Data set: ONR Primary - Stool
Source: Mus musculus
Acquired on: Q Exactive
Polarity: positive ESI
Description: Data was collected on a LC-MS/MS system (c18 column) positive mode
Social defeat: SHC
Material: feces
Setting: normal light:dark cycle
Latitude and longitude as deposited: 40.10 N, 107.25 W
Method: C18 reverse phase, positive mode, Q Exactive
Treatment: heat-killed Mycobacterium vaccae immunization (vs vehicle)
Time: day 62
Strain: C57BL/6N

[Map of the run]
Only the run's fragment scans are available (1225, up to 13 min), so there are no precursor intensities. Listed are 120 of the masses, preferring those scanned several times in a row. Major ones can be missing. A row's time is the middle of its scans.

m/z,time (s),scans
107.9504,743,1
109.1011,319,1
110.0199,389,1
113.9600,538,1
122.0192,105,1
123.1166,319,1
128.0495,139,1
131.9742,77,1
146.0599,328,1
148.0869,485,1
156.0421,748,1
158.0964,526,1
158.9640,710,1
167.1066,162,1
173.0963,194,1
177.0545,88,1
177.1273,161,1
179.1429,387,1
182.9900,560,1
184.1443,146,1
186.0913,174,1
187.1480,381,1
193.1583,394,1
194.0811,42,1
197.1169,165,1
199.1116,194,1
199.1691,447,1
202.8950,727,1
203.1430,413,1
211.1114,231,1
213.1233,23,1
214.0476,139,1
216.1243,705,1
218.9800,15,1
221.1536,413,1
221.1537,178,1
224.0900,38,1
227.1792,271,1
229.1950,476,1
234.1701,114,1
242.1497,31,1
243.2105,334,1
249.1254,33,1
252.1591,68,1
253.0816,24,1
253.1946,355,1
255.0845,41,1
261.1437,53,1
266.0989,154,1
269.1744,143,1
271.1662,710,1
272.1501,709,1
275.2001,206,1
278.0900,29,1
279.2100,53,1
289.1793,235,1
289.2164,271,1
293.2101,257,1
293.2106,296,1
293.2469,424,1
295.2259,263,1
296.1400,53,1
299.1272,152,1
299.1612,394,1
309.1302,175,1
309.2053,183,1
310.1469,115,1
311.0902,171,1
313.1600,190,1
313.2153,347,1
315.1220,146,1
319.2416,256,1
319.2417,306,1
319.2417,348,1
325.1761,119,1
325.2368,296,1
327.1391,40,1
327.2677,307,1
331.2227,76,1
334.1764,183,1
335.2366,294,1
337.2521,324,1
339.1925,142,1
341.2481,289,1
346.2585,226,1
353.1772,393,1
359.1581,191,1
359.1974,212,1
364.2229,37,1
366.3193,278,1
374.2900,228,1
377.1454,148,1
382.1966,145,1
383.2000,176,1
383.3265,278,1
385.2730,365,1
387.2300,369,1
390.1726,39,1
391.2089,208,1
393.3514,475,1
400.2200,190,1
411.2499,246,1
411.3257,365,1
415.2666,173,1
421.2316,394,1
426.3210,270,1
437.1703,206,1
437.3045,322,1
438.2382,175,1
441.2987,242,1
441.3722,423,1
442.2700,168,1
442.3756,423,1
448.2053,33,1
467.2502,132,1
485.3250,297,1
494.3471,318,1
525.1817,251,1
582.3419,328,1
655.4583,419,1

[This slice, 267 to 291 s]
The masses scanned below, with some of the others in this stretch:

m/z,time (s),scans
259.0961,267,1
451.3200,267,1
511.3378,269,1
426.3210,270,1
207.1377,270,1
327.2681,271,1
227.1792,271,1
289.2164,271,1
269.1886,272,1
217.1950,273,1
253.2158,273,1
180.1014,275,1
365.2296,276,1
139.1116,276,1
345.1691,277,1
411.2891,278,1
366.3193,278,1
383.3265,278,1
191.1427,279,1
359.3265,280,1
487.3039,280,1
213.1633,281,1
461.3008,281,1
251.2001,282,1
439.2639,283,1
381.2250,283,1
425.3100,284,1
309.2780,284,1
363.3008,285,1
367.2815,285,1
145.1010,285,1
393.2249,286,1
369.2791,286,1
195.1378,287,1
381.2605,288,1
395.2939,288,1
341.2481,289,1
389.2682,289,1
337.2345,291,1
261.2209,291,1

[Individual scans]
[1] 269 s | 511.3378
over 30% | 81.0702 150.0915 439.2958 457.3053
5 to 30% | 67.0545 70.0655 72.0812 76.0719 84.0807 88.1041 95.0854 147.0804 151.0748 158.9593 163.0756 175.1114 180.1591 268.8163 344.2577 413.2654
Ion C27H47N2O7+, likely [M+H]+ of C27H46N2O7; structure open. This scan alone may not settle the call.
Peak formulas, by exact mass: 67.0545 C5H7+; 70.0655 C4H8N+; 72.0812 C4H10N+; 81.0702 C6H9+; 84.0807 C5H10N+; 95.0854 C7H11+; 147.0804 C10H11O+; 150.0915 C9H12NO+; 151.0748 C9H11O2+; 163.0756 C10H11O2+; 175.1114 C12H15O+; 344.2577 C22H34NO2+; 413.2654 C21H37N2O6+; 439.2958 C27H39N2O3+; 457.3053 C27H41N2O4+

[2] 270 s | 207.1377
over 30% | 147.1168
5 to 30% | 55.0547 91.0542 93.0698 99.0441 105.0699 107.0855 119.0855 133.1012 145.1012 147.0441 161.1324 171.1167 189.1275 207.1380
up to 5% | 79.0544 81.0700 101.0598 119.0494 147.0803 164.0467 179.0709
Composition C13H19O2+; not identified further.
Peak formulas, by exact mass: 55.0547 C4H7+; 81.0700 C6H9+; 91.0542 C7H7+; 93.0698 C7H9+; 99.0441 C5H7O2+; 101.0598 C5H9O2+; 105.0699 C8H9+; 107.0855 C8H11+; 119.0855 C9H11+; 133.1012 C10H13+; 145.1012 C11H13+; 147.0803 C10H11O+; 147.1168 C11H15+; 161.1324 C12H17+; 171.1167 C13H15+; 189.1275 C13H17O+; 207.1380 C13H19O2+ (precursor)

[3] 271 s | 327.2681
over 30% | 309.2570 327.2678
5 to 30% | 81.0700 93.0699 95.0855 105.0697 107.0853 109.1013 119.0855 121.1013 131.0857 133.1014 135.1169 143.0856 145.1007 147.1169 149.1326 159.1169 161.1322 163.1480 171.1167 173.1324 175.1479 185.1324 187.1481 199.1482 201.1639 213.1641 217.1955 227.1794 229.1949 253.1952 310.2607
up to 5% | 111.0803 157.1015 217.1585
Level 3: related to the [M+H-2H2O]+ ion of Lithocholic acid, CC(CCC(=O)O)C1CCC2C3CCC4CC(O)CCC4(C)C3CCC12C, with -CH2 (-14.0157 Da). (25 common, 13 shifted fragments) Ion formula C23H35O+. The link is tentative.
Peak formulas, by exact mass: 81.0700 C6H9+; 93.0699 C7H9+; 95.0855 C7H11+; 105.0697 C8H9+; 107.0853 C8H11+; 109.1013 C8H13+; 119.0855 C9H11+; 121.1013 C9H13+; 131.0857 C10H11+; 133.1014 C10H13+; 135.1169 C10H15+; 143.0856 C11H11+; 145.1007 C11H13+; 147.1169 C11H15+; 149.1326 C11H17+; 157.1015 C12H13+; 159.1169 C12H15+; 161.1322 C12H17+; 163.1480 C12H19+; 171.1167 C13H15+; 173.1324 C13H17+; 175.1479 C13H19+; 185.1324 C14H17+; 187.1481 C14H19+; 199.1482 C15H19+; 201.1639 C15H21+; 213.1641 C16H21+; 217.1585 C15H21O+; 217.1955 C16H25+; 227.1794 C17H23+; 229.1949 C17H25+; 253.1952 C19H25+; 309.2570 C23H33+; 327.2678 C23H35O+ (precursor)

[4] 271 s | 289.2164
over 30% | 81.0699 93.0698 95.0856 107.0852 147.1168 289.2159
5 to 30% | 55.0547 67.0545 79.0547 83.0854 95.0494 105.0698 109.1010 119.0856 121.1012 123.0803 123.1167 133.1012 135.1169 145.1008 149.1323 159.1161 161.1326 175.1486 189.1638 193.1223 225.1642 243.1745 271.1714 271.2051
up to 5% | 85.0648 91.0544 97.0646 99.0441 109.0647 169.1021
Composition C19H29O2+; not identified further.
Peak formulas, by exact mass: 55.0547 C4H7+; 67.0545 C5H7+; 79.0547 C6H7+; 81.0699 C6H9+; 83.0854 C6H11+; 85.0648 C5H9O+; 91.0544 C7H7+; 93.0698 C7H9+; 95.0494 C6H7O+; 95.0856 C7H11+; 97.0646 C6H9O+; 99.0441 C5H7O2+; 105.0698 C8H9+; 107.0852 C8H11+; 109.0647 C7H9O+; 109.1010 C8H13+; 119.0856 C9H11+; 121.1012 C9H13+; 123.0803 C8H11O+; 123.1167 C9H15+; 133.1012 C10H13+; 135.1169 C10H15+; 145.1008 C11H13+; 147.1168 C11H15+; 149.1323 C11H17+; 159.1161 C12H15+; 161.1326 C12H17+; 175.1486 C13H19+; 189.1638 C14H21+; 193.1223 C12H17O2+; 225.1642 C17H21+; 243.1745 C17H23O+; 271.2051 C19H27O+; 289.2159 C19H29O2+ (precursor)

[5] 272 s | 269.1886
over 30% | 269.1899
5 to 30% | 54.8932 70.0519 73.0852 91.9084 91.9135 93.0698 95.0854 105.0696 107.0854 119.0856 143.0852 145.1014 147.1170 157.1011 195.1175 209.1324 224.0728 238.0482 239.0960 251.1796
Best ion formula, uncertain: C19H25O+. This scan alone may not settle the call.
Peak formulas, by exact mass: 93.0698 C7H9+; 95.0854 C7H11+; 105.0696 C8H9+; 107.0854 C8H11+; 119.0856 C9H11+; 143.0852 C11H11+; 145.1014 C11H13+; 147.1170 C11H15+; 157.1011 C12H13+; 195.1175 C15H15+; 209.1324 C16H17+; 251.1796 C19H23+; 269.1899 C19H25O+ (precursor)

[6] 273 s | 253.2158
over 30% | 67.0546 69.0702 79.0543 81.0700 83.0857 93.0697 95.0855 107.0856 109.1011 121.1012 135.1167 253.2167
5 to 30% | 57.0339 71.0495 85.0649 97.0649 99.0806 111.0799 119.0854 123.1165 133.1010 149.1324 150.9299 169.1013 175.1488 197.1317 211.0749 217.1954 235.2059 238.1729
Composition C16H29O2+; not identified further.
Peak formulas, by exact mass: 57.0339 C3H5O+; 67.0546 C5H7+; 69.0702 C5H9+; 71.0495 C4H7O+; 79.0543 C6H7+; 81.0700 C6H9+; 83.0857 C6H11+; 85.0649 C5H9O+; 93.0697 C7H9+; 95.0855 C7H11+; 97.0649 C6H9O+; 99.0806 C6H11O+; 107.0856 C8H11+; 109.1011 C8H13+; 111.0799 C7H11O+; 119.0854 C9H11+; 121.1012 C9H13+; 123.1165 C9H15+; 133.1010 C10H13+; 135.1167 C10H15+; 149.1324 C11H17+; 175.1488 C13H19+; 217.1954 C16H25+; 235.2059 C16H27O+; 253.2167 C16H29O2+ (precursor)

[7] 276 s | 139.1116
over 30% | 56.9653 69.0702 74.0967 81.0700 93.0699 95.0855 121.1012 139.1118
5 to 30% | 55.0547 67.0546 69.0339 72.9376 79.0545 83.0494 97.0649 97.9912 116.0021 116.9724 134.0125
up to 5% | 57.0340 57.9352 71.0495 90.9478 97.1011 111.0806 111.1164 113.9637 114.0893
Composition C9H15O+; not identified further.
Peak formulas, by exact mass: 55.0547 C4H7+; 67.0546 C5H7+; 69.0339 C4H5O+; 69.0702 C5H9+; 71.0495 C4H7O+; 79.0545 C6H7+; 81.0700 C6H9+; 83.0494 C5H7O+; 93.0699 C7H9+; 95.0855 C7H11+; 97.0649 C6H9O+; 97.1011 C7H13+; 111.0806 C7H11O+; 121.1012 C9H13+; 139.1118 C9H15O+ (precursor)
Candidates, with the chance of each: Trans,cis-2,6-Nonadienal, CCC=CCCC=CC=O as [M+H]+, p=0.05; 4-Hydroxynonenal, CCCCCC(O)C=CC=O as [M+H-H2O]+, p=0.05; 2-prop-2-enylcyclohexan-1-one, C=CCC1CCCCC1=O as [M+H]+, p=0.03; none of these, p=0.87

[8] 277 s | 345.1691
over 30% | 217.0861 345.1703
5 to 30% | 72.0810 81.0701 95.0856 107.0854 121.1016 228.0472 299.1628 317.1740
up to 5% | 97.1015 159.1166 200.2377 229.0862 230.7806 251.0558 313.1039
Composition C20H25O5+; not identified further.
Peak formulas, by exact mass: 81.0701 C6H9+; 95.0856 C7H11+; 97.1015 C7H13+; 107.0854 C8H11+; 121.1016 C9H13+; 159.1166 C12H15+; 217.0861 C13H13O3+; 229.0862 C14H13O3+; 317.1740 C19H25O4+; 345.1703 C20H25O5+ (precursor)

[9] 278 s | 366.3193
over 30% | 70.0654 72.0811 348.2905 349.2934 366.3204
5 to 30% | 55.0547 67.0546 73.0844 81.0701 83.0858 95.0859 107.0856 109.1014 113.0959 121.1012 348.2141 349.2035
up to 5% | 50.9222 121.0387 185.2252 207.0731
A weak lead: FA 18:3;O amide of putrescine, C22H40N2O2, [M+H]+. The selected precursor is its M+1 isotope peak.

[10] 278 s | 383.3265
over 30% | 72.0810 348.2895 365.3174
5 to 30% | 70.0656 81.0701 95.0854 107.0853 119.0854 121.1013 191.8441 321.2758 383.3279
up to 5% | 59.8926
Ion C22H43N2O3+, likely [M+H]+ of C22H42N2O3; structure open.
Peak formulas, by exact mass: 70.0656 C4H8N+; 72.0810 C4H10N+; 81.0701 C6H9+; 95.0854 C7H11+; 107.0853 C8H11+; 119.0854 C9H11+; 121.1013 C9H13+; 348.2895 C22H38NO2+; 365.3174 C22H41N2O2+; 383.3279 C22H43N2O3+ (precursor)

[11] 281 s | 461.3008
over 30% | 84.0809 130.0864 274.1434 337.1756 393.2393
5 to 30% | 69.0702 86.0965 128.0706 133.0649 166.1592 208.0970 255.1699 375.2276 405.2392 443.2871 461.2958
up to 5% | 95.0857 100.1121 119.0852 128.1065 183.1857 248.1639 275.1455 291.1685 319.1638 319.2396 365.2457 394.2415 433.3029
Ion C26H41N2O5+, likely [M+H]+ of C26H40N2O5; structure open.
Peak formulas, by exact mass: 69.0702 C5H9+; 84.0809 C5H10N+; 86.0965 C5H12N+; 95.0857 C7H11+; 128.0706 C6H10NO2+; 128.1065 C7H14NO+; 130.0864 C6H12NO2+; 133.0649 C9H9O+; 166.1592 C11H20N+; 208.0970 C11H14NO3+; 255.1699 C13H23N2O3+; 274.1434 C16H20NO3+; 337.1756 C17H25N2O5+; 375.2276 C21H31N2O4+; 393.2393 C21H33N2O5+; 405.2392 C22H33N2O5+; 461.2958 C26H41N2O5+ (precursor)

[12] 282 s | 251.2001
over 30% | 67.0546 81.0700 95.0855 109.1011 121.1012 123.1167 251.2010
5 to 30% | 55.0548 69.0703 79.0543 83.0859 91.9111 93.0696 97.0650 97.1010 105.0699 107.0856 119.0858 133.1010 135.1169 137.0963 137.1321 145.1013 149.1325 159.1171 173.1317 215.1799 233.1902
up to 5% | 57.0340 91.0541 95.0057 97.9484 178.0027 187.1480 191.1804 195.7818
Composition C16H27O2+; not identified further. Class: Fatty Acyls.
Peak formulas, by exact mass: 55.0548 C4H7+; 57.0340 C3H5O+; 67.0546 C5H7+; 69.0703 C5H9+; 79.0543 C6H7+; 81.0700 C6H9+; 83.0859 C6H11+; 91.0541 C7H7+; 93.0696 C7H9+; 95.0855 C7H11+; 97.0650 C6H9O+; 97.1010 C7H13+; 105.0699 C8H9+; 107.0856 C8H11+; 109.1011 C8H13+; 119.0858 C9H11+; 121.1012 C9H13+; 123.1167 C9H15+; 133.1010 C10H13+; 135.1169 C10H15+; 137.0963 C9H13O+; 137.1321 C10H17+; 149.1325 C11H17+; 173.1317 C13H17+; 187.1480 C14H19+; 191.1804 C14H23+; 215.1799 C16H23+; 233.1902 C16H25O+; 251.2010 C16H27O2+ (precursor)

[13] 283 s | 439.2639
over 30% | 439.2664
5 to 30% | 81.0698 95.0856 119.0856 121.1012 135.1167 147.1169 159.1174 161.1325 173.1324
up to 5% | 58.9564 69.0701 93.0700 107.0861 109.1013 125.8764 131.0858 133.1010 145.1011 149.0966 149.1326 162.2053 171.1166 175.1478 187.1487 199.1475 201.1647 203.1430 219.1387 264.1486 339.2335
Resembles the [M+Na]+ spectrum of Grayanotoxin I (CC(=O)OC1C2CCC3C(C)(O)C4CC(O)C(C)(C)C4(O)C(O)CC13CC2(C)O, m/z 435.2353); the precursor differs by +H4. 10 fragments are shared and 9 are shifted. So [M+Na]+ of C22H40O7. Treat the relationship as a lead only.
Peak formulas, by exact mass: 69.0701 C5H9+; 81.0698 C6H9+; 93.0700 C7H9+; 95.0856 C7H11+; 107.0861 C8H11+; 109.1013 C8H13+; 119.0856 C9H11+; 121.1012 C9H13+; 131.0858 C10H11+; 133.1010 C10H13+; 135.1167 C10H15+; 145.1011 C11H13+; 147.1169 C11H15+; 149.1326 C11H17+; 159.1174 C12H15+; 161.1325 C12H17+; 171.1166 C13H15+; 173.1324 C13H17+; 175.1478 C13H19+; 187.1487 C14H19+; 199.1475 C15H19+; 201.1647 C15H21+; 439.2664 C22H40NaO7+ (precursor)

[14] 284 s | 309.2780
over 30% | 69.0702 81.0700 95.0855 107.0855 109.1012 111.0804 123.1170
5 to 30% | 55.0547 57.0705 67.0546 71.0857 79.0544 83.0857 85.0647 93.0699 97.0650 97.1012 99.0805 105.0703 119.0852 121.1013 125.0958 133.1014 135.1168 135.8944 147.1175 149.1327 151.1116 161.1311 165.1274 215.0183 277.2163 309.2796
Composition C20H37O2+; not identified further.
Peak formulas, by exact mass: 55.0547 C4H7+; 57.0705 C4H9+; 67.0546 C5H7+; 69.0702 C5H9+; 71.0857 C5H11+; 79.0544 C6H7+; 81.0700 C6H9+; 83.0857 C6H11+; 85.0647 C5H9O+; 93.0699 C7H9+; 95.0855 C7H11+; 97.0650 C6H9O+; 97.1012 C7H13+; 99.0805 C6H11O+; 105.0703 C8H9+; 107.0855 C8H11+; 109.1012 C8H13+; 111.0804 C7H11O+; 119.0852 C9H11+; 121.1013 C9H13+; 123.1170 C9H15+; 125.0958 C8H13O+; 133.1014 C10H13+; 135.1168 C10H15+; 147.1175 C11H15+; 149.1327 C11H17+; 151.1116 C10H15O+; 165.1274 C11H17O+; 309.2796 C20H37O2+ (precursor)

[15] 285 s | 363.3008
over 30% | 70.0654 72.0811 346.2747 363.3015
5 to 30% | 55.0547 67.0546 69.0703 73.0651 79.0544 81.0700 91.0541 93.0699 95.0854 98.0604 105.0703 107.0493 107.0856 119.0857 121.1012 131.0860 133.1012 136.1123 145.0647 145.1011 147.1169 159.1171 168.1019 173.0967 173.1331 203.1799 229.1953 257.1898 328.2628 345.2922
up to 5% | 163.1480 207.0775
Best ion formula, uncertain: C22H39N2O2+.
Peak formulas, by exact mass: 55.0547 C4H7+; 67.0546 C5H7+; 69.0703 C5H9+; 70.0654 C4H8N+; 72.0811 C4H10N+; 73.0651 C4H9O+; 79.0544 C6H7+; 81.0700 C6H9+; 91.0541 C7H7+; 93.0699 C7H9+; 95.0854 C7H11+; 98.0604 C5H8NO+; 105.0703 C8H9+; 107.0493 C7H7O+; 107.0856 C8H11+; 119.0857 C9H11+; 121.1012 C9H13+; 131.0860 C10H11+; 133.1012 C10H13+; 136.1123 C9H14N+; 145.0647 C10H9O+; 145.1011 C11H13+; 147.1169 C11H15+; 159.1171 C12H15+; 163.1480 C12H19+; 168.1019 C9H14NO2+; 173.0967 C12H13O+; 173.1331 C13H17+; 203.1799 C15H23+; 229.1953 C17H25+; 328.2628 C22H34NO+; 346.2747 C22H36NO2+; 363.3015 C22H39N2O2+ (precursor)

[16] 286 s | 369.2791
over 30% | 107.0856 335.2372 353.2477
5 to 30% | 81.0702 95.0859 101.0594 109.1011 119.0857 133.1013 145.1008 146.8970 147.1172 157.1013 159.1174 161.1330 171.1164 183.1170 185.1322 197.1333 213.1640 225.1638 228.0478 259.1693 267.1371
Ion C25H37O2+, likely [M+H-2H2O]+ of C25H40O4; structure open. Class: Steroids and steroid derivatives. This scan alone may not settle the call.
Peak formulas, by exact mass: 81.0702 C6H9+; 95.0859 C7H11+; 101.0594 C5H9O2+; 107.0856 C8H11+; 109.1011 C8H13+; 119.0857 C9H11+; 133.1013 C10H13+; 145.1008 C11H13+; 147.1172 C11H15+; 157.1013 C12H13+; 159.1174 C12H15+; 161.1330 C12H17+; 171.1164 C13H15+; 183.1170 C14H15+; 185.1322 C14H17+; 197.1333 C15H17+; 213.1640 C16H21+; 225.1638 C17H21+; 259.1693 C17H23O2+; 335.2372 C24H31O+; 353.2477 C24H33O2+

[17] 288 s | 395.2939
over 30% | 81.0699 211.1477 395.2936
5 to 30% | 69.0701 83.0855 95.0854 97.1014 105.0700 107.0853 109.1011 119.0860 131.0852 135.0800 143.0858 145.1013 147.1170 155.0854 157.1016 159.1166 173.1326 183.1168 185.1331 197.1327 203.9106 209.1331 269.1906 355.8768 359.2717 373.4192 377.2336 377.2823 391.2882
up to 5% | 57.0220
Composition C27H39O2+; not identified further. Class: Steroids and steroid derivatives.
Peak formulas, by exact mass: 69.0701 C5H9+; 81.0699 C6H9+; 83.0855 C6H11+; 95.0854 C7H11+; 97.1014 C7H13+; 105.0700 C8H9+; 107.0853 C8H11+; 109.1011 C8H13+; 119.0860 C9H11+; 131.0852 C10H11+; 135.0800 C9H11O+; 143.0858 C11H11+; 145.1013 C11H13+; 147.1170 C11H15+; 155.0854 C12H11+; 157.1016 C12H13+; 159.1166 C12H15+; 173.1326 C13H17+; 183.1168 C14H15+; 185.1331 C14H17+; 197.1327 C15H17+; 209.1331 C16H17+; 211.1477 C16H19+; 269.1906 C19H25O+; 359.2717 C27H35+; 377.2823 C27H37O+; 395.2936 C27H39O2+ (precursor)

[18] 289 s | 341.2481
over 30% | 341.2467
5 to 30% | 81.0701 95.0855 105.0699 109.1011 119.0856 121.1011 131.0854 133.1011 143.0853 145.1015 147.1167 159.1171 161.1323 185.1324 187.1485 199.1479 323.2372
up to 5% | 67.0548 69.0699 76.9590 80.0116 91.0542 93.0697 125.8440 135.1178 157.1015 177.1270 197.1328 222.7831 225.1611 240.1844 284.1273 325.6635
Ion C23H33O2+, likely [M+H-2H2O]+ of C23H36O4; structure open.
Peak formulas, by exact mass: 67.0548 C5H7+; 69.0699 C5H9+; 81.0701 C6H9+; 91.0542 C7H7+; 93.0697 C7H9+; 95.0855 C7H11+; 105.0699 C8H9+; 109.1011 C8H13+; 119.0856 C9H11+; 121.1011 C9H13+; 131.0854 C10H11+; 133.1011 C10H13+; 143.0853 C11H11+; 145.1015 C11H13+; 147.1167 C11H15+; 157.1015 C12H13+; 159.1171 C12H15+; 161.1323 C12H17+; 177.1270 C12H17O+; 185.1324 C14H17+; 187.1485 C14H19+; 197.1328 C15H17+; 199.1479 C15H19+; 323.2372 C23H31O+; 341.2467 C23H33O2+ (precursor)

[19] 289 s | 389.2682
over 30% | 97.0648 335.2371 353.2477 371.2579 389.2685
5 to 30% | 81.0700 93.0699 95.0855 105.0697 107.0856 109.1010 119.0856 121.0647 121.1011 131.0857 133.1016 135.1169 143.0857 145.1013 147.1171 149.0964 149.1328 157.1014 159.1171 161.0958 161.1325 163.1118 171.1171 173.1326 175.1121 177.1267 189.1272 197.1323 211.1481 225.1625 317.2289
Composition C24H37O4+; not identified further.
Peak formulas, by exact mass: 81.0700 C6H9+; 93.0699 C7H9+; 95.0855 C7H11+; 97.0648 C6H9O+; 105.0697 C8H9+; 107.0856 C8H11+; 109.1010 C8H13+; 119.0856 C9H11+; 121.0647 C8H9O+; 121.1011 C9H13+; 131.0857 C10H11+; 133.1016 C10H13+; 135.1169 C10H15+; 143.0857 C11H11+; 145.1013 C11H13+; 147.1171 C11H15+; 149.0964 C10H13O+; 149.1328 C11H17+; 157.1014 C12H13+; 159.1171 C12H15+; 161.0958 C11H13O+; 161.1325 C12H17+; 163.1118 C11H15O+; 171.1171 C13H15+; 173.1326 C13H17+; 175.1121 C12H15O+; 177.1267 C12H17O+; 189.1272 C13H17O+; 197.1323 C15H17+; 211.1481 C16H19+; 335.2371 C24H31O+; 353.2477 C24H33O2+; 371.2579 C24H35O3+; 389.2685 C24H37O4+ (precursor)

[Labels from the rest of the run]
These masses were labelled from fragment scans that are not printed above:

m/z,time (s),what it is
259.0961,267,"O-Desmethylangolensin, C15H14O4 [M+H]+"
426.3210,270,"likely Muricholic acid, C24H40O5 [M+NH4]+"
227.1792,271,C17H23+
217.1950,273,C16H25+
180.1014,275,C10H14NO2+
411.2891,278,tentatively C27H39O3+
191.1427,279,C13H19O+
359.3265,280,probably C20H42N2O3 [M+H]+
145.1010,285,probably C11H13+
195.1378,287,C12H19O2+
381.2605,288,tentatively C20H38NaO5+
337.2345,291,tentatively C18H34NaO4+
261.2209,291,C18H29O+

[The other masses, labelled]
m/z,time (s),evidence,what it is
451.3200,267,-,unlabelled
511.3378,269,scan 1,probably C27H46N2O7 [M+H]+
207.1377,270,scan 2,C13H19O2+
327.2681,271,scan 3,C23H35O+
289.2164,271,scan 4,C19H29O2+
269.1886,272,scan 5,tentatively C19H25O+
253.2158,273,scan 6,C16H29O2+
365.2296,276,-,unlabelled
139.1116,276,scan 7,C9H15O+
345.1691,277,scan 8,C20H25O5+
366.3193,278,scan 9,perhaps an isotope peak of C22H41N2O2+
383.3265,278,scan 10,probably C22H42N2O3 [M+H]+
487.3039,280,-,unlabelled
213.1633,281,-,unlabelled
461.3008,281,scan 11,probably C26H40N2O5 [M+H]+
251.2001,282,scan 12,C16H27O2+
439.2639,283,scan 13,probably C22H40O7 [M+Na]+
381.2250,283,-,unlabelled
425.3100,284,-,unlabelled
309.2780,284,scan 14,C20H37O2+
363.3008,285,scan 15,tentatively C22H39N2O2+
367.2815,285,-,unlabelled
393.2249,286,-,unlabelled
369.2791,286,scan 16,probably C25H40O4 [M+H-2H2O]+
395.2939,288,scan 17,C27H39O2+
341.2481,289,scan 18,probably C23H36O4 [M+H-2H2O]+
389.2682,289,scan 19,C24H37O4+